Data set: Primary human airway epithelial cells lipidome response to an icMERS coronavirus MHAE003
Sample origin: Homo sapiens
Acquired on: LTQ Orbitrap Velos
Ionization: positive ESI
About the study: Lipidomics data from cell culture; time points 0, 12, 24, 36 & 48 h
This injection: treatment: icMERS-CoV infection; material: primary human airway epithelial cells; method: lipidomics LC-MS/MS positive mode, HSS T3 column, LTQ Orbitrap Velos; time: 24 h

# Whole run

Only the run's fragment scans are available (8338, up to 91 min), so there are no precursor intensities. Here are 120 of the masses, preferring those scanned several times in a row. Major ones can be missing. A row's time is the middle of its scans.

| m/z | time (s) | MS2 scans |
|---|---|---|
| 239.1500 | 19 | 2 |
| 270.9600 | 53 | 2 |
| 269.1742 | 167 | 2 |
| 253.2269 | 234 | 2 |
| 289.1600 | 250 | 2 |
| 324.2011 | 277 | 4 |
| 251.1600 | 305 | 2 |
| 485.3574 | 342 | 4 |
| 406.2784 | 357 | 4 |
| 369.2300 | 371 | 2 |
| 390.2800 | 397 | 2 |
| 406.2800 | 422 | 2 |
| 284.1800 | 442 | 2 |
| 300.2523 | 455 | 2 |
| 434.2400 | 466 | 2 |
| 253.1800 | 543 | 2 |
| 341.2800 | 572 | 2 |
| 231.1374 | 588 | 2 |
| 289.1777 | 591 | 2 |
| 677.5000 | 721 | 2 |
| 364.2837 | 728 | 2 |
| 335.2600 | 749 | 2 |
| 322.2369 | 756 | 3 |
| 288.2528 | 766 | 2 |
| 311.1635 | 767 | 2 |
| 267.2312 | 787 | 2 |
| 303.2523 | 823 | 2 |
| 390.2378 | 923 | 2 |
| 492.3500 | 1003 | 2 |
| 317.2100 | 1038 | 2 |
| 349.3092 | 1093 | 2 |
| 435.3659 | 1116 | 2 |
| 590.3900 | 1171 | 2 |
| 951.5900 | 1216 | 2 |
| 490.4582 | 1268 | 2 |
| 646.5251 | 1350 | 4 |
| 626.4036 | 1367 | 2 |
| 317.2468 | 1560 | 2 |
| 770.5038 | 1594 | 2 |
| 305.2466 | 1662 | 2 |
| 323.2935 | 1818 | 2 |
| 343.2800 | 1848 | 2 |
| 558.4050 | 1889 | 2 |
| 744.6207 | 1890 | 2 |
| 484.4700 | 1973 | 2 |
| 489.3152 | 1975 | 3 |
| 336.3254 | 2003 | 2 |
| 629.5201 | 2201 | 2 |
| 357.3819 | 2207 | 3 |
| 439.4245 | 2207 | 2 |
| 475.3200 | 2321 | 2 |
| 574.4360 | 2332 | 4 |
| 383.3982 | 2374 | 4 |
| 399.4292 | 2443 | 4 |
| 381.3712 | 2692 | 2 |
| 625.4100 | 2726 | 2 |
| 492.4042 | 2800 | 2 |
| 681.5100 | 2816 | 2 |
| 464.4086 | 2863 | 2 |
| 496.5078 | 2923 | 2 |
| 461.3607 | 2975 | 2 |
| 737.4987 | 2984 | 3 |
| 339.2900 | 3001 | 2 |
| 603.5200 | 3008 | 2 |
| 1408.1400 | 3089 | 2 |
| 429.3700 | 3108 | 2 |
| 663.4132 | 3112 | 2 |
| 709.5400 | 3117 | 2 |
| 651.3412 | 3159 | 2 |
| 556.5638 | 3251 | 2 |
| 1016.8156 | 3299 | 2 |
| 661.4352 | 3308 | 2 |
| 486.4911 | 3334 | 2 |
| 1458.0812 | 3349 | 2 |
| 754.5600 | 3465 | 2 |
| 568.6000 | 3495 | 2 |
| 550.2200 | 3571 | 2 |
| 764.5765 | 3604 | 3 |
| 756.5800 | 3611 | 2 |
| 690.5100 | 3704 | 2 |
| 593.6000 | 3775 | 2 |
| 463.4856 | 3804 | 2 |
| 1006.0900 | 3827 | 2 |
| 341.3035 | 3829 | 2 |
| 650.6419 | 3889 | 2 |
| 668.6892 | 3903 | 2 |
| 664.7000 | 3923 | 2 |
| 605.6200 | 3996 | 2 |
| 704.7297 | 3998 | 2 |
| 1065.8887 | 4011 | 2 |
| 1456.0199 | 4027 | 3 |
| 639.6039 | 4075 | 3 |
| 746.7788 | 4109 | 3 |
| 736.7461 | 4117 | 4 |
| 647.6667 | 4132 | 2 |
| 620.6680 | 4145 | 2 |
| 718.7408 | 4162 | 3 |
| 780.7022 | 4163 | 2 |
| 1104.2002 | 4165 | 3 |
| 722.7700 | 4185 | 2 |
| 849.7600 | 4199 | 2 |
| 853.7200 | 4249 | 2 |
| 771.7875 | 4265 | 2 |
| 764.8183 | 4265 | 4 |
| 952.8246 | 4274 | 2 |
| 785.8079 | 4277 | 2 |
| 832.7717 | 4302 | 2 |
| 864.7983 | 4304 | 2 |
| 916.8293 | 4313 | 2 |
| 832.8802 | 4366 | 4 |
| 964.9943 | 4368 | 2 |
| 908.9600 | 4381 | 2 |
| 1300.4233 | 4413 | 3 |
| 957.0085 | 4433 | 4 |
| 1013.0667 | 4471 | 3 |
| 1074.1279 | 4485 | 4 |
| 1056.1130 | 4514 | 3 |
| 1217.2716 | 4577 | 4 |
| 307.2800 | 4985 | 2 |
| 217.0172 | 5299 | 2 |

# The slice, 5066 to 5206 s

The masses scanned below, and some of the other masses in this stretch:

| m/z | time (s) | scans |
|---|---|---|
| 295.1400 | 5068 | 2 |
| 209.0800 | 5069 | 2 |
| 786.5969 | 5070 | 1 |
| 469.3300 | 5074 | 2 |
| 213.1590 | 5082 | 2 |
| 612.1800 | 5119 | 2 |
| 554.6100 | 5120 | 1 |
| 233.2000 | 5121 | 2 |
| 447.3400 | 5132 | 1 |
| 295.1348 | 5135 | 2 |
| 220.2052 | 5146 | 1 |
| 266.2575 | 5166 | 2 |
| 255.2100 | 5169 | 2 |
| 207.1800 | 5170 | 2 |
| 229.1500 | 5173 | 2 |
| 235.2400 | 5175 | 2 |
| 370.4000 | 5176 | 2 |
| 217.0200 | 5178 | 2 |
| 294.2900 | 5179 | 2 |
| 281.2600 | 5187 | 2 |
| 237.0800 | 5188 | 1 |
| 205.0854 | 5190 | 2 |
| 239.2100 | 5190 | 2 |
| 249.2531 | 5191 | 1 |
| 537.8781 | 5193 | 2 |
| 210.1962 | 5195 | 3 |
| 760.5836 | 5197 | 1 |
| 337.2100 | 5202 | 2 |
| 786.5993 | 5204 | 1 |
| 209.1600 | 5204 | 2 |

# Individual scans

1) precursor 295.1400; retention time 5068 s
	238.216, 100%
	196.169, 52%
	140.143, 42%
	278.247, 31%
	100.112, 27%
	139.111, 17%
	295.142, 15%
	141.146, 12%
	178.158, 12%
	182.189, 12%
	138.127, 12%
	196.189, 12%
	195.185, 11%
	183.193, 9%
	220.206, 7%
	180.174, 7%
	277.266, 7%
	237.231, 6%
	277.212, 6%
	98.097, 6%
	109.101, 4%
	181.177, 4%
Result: Small ions: 140.143 C9H18N+, 138.127 C9H16N+, 100.112 C6H14N+, 98.097 C6H12N+. No formula scored well. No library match.

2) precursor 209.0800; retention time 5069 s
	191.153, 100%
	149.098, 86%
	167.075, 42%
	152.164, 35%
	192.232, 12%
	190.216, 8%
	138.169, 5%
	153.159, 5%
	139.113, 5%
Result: Best ion formula, uncertain: C11H13O4+. A better scan would help confirm this. Much of the strong signal is not assigned to this ion.

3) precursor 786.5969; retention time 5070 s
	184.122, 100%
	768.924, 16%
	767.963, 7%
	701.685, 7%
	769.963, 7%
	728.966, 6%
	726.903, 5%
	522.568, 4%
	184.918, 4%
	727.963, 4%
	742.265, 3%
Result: Best ion formula, uncertain: C44H85NO8P+. A better scan would help confirm this. Much of the strong signal is not assigned to this ion.

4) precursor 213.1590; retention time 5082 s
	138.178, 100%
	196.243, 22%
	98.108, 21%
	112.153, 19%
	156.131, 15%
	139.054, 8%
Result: The ion is C11H21N2O2+. A better scan would help confirm this. Much of the strong signal is not assigned to this ion.

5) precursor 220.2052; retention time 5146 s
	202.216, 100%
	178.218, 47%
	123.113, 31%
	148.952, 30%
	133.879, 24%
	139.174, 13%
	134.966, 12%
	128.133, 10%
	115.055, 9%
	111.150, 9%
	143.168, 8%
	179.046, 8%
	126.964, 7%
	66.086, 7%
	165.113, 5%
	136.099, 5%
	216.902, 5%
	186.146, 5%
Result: Best ion formula, uncertain: C15H26N+. A better scan would help confirm this. Much of the strong signal is not assigned to this ion.

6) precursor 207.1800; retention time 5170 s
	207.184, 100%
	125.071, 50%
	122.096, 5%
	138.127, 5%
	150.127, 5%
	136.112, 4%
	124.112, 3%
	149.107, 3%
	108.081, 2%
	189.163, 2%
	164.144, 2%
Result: No formula scored well. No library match.

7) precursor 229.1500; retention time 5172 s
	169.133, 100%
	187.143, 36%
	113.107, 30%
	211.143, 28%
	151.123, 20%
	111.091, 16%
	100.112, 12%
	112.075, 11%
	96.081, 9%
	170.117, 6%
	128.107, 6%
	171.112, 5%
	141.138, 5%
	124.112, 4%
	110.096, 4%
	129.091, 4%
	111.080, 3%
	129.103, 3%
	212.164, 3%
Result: Small ions: 96.081 C6H10N+. No formula scored well. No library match.

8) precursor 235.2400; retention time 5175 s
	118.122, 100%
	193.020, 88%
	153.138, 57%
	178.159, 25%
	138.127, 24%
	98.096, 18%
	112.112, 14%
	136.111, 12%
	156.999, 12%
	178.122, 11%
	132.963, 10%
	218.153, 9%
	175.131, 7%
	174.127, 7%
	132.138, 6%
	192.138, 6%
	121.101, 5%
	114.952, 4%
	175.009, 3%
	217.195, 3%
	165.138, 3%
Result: The ion at 118.122 would be the monomer if this is a proton-bound dimer. No formula scored well. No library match.

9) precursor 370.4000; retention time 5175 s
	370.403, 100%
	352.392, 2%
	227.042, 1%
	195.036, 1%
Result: Best ion formula, uncertain: C24H52NO+.

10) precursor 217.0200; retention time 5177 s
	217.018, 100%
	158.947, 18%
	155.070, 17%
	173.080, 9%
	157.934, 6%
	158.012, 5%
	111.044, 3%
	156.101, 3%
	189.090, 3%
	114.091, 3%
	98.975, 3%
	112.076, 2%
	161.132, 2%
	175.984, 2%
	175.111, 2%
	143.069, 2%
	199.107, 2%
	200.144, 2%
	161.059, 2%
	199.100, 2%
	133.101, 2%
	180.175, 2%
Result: No formula scored well. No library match.

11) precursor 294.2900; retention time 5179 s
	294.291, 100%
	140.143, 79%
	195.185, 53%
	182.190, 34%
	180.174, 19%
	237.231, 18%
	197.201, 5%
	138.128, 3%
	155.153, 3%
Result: Likely formula C18H35N3 ([M+H]+, ion C18H36N3+).
Fragment ions: m/z 294.291 precursor; m/z 237.231 C15H29N2+; m/z 197.201 C12H25N2+; m/z 195.185 C12H23N2+; m/z 182.190 C12H24N+; m/z 180.174 C12H22N+; m/z 155.153 C9H19N2+; m/z 140.143 C9H18N+; m/z 138.128 C9H16N+

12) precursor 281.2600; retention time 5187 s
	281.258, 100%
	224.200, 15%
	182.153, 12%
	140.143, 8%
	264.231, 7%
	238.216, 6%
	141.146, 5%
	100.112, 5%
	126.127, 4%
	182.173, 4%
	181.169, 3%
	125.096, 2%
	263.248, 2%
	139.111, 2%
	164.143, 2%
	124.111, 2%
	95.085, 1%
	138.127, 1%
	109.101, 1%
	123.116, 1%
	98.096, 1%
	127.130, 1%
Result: Likely formula C17H32N2O ([M+H]+, ion C17H33N2O+).
Fragment ions: m/z 281.258 precursor; m/z 264.231 C17H30NO+; m/z 263.248 C17H31N2+; m/z 238.216 C15H28NO+; m/z 224.200 C14H26NO+; m/z 182.153 C11H20NO+; m/z 181.169 C11H21N2+; m/z 164.143 C11H18N+; m/z 140.143 C9H18N+; m/z 139.111 C9H15O+; m/z 138.127 C9H16N+; m/z 126.127 C8H16N+; m/z 125.096 C8H13O+; m/z 124.111 C8H14N+; m/z 123.116 C9H15+; m/z 109.101 C8H13+; m/z 100.112 C6H14N+; m/z 98.096 C6H12N+; m/z 95.085 C7H11+

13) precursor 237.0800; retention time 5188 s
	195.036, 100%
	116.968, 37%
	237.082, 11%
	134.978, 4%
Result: Reads as inorganic or metal-containing ion.

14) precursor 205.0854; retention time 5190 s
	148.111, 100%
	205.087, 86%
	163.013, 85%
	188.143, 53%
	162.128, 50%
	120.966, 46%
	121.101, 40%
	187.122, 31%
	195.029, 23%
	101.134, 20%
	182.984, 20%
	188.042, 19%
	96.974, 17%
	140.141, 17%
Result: No formula scored well. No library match.

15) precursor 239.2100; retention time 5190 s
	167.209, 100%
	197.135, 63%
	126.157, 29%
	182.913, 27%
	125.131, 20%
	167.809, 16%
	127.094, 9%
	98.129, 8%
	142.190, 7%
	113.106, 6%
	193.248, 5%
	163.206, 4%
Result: The ion is C14H27N2O+. A better scan would help confirm this. Much of the strong signal is not assigned to this ion.

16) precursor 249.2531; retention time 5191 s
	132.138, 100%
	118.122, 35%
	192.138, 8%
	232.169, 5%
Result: Small ions: 132.138 C7H18NO+, 118.122 C6H16NO+. No formula scored well. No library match.

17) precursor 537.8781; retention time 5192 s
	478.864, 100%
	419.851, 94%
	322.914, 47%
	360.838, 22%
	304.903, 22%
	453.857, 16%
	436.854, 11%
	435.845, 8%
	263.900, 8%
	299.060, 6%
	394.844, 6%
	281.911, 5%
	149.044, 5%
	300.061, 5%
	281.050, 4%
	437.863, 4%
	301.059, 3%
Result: Reads as inorganic or metal-containing ion.

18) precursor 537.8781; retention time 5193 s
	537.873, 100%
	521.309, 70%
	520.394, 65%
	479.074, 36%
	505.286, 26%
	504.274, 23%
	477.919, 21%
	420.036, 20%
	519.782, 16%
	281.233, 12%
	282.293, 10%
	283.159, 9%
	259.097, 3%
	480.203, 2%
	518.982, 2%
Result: Reads as inorganic or metal-containing ion. A better scan would help confirm this.

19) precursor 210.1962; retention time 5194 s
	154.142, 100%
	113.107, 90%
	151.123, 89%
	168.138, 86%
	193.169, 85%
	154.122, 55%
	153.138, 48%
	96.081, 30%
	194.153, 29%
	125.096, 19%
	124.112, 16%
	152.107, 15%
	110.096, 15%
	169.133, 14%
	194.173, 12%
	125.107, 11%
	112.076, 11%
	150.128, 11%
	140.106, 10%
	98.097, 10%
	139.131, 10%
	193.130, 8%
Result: Likely formula C12H23N3 ([M+H]+, ion C12H24N3+). A better scan would help confirm this.
Fragment ions: m/z 193.169 C12H21N2+; m/z 153.138 C9H17N2+; m/z 151.123 C9H15N2+; m/z 150.128 C10H16N+; m/z 125.107 C7H13N2+; m/z 124.112 C8H14N+; m/z 113.107 C6H13N2+; m/z 110.096 C7H12N+; m/z 98.097 C6H12N+; m/z 96.081 C6H10N+

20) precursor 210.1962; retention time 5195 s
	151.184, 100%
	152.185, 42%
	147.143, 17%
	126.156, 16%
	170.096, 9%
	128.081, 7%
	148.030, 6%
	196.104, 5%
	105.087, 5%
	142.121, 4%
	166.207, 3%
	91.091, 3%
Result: The ion is C12H24N3+. A better scan would help confirm this. Much of the strong signal is not assigned to this ion.

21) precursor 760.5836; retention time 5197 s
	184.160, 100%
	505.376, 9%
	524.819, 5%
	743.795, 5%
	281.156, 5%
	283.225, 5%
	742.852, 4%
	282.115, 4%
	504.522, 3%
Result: Best ion formula, uncertain: C42H83NO8P+. A better scan would help confirm this. Much of the strong signal is not assigned to this ion.

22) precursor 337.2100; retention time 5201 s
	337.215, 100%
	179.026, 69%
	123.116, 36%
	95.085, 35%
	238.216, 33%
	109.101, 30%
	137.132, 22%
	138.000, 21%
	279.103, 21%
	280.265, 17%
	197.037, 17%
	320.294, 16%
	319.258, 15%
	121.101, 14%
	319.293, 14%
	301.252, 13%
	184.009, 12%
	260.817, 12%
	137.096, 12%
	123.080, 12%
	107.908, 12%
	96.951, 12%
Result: Best ion formula, uncertain: C18H29N2O4+. This spectrum alone may not be enough to confirm it.

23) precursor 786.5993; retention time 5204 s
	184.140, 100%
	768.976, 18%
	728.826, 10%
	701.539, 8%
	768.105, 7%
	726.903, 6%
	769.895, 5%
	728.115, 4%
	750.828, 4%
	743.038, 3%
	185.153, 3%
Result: Best ion formula, uncertain: C44H85NO8P+. Much of the strong signal is not assigned to this ion.

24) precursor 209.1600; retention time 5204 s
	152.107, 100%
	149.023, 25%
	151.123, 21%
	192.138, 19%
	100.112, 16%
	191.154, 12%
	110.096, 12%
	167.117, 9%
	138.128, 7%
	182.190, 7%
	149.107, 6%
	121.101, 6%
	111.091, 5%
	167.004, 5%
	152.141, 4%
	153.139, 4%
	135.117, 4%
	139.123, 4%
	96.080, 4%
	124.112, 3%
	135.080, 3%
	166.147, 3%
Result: No formula scored well. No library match.

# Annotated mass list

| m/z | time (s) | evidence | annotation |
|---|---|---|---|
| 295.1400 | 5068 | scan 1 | unlabelled |
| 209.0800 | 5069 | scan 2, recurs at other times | tentatively C11H13O4+ (the spectrum may be mixed) (perhaps background, or a peak's tail) |
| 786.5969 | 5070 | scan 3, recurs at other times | tentatively C44H85NO8P+ (the spectrum may be mixed) (perhaps background, or a peak's tail) |
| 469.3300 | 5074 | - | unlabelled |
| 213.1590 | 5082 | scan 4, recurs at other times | probably C11H21N2O2+ (the spectrum may be mixed) (perhaps background, or a peak's tail) |
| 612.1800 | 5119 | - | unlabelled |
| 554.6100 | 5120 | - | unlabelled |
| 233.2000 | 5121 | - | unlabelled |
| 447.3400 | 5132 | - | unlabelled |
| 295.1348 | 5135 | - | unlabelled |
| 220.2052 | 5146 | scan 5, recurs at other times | tentatively C15H26N+ (the spectrum may be mixed) (perhaps background, or a peak's tail) |
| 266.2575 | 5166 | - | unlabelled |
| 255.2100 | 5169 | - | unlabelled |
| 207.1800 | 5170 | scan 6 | unlabelled |
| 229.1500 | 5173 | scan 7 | unlabelled |
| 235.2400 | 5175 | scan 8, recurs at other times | unlabelled (perhaps background, or a peak's tail) |
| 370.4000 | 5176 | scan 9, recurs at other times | tentatively C24H52NO+ (perhaps background, or a peak's tail) |
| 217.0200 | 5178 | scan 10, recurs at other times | unlabelled (perhaps background, or a peak's tail) |
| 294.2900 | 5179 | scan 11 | probably C18H35N3 [M+H]+ |
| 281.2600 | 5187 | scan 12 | probably C17H32N2O [M+H]+ |
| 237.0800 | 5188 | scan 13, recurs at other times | probably an inorganic or metal-containing ion (perhaps background, or a peak's tail) |
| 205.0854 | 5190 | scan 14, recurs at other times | unlabelled (perhaps background, or a peak's tail) |
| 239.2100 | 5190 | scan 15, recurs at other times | probably C14H27N2O+ (the spectrum may be mixed) (perhaps background, or a peak's tail) |
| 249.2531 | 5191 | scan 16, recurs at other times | unlabelled (perhaps background, or a peak's tail) |
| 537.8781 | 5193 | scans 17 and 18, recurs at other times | probably an inorganic or metal-containing ion (perhaps background, or a peak's tail) |
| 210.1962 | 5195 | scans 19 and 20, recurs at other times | probably C12H23N3 [M+H]+ (perhaps background, or a peak's tail) |
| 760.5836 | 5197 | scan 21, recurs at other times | tentatively C42H83NO8P+ (the spectrum may be mixed) (perhaps background, or a peak's tail) |
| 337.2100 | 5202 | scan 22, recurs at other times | tentatively C18H29N2O4+ (perhaps background, or a peak's tail) |
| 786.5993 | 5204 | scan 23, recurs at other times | tentatively C44H85NO8P+ (the spectrum may be mixed) (perhaps background, or a peak's tail) |
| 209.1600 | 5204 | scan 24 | unlabelled |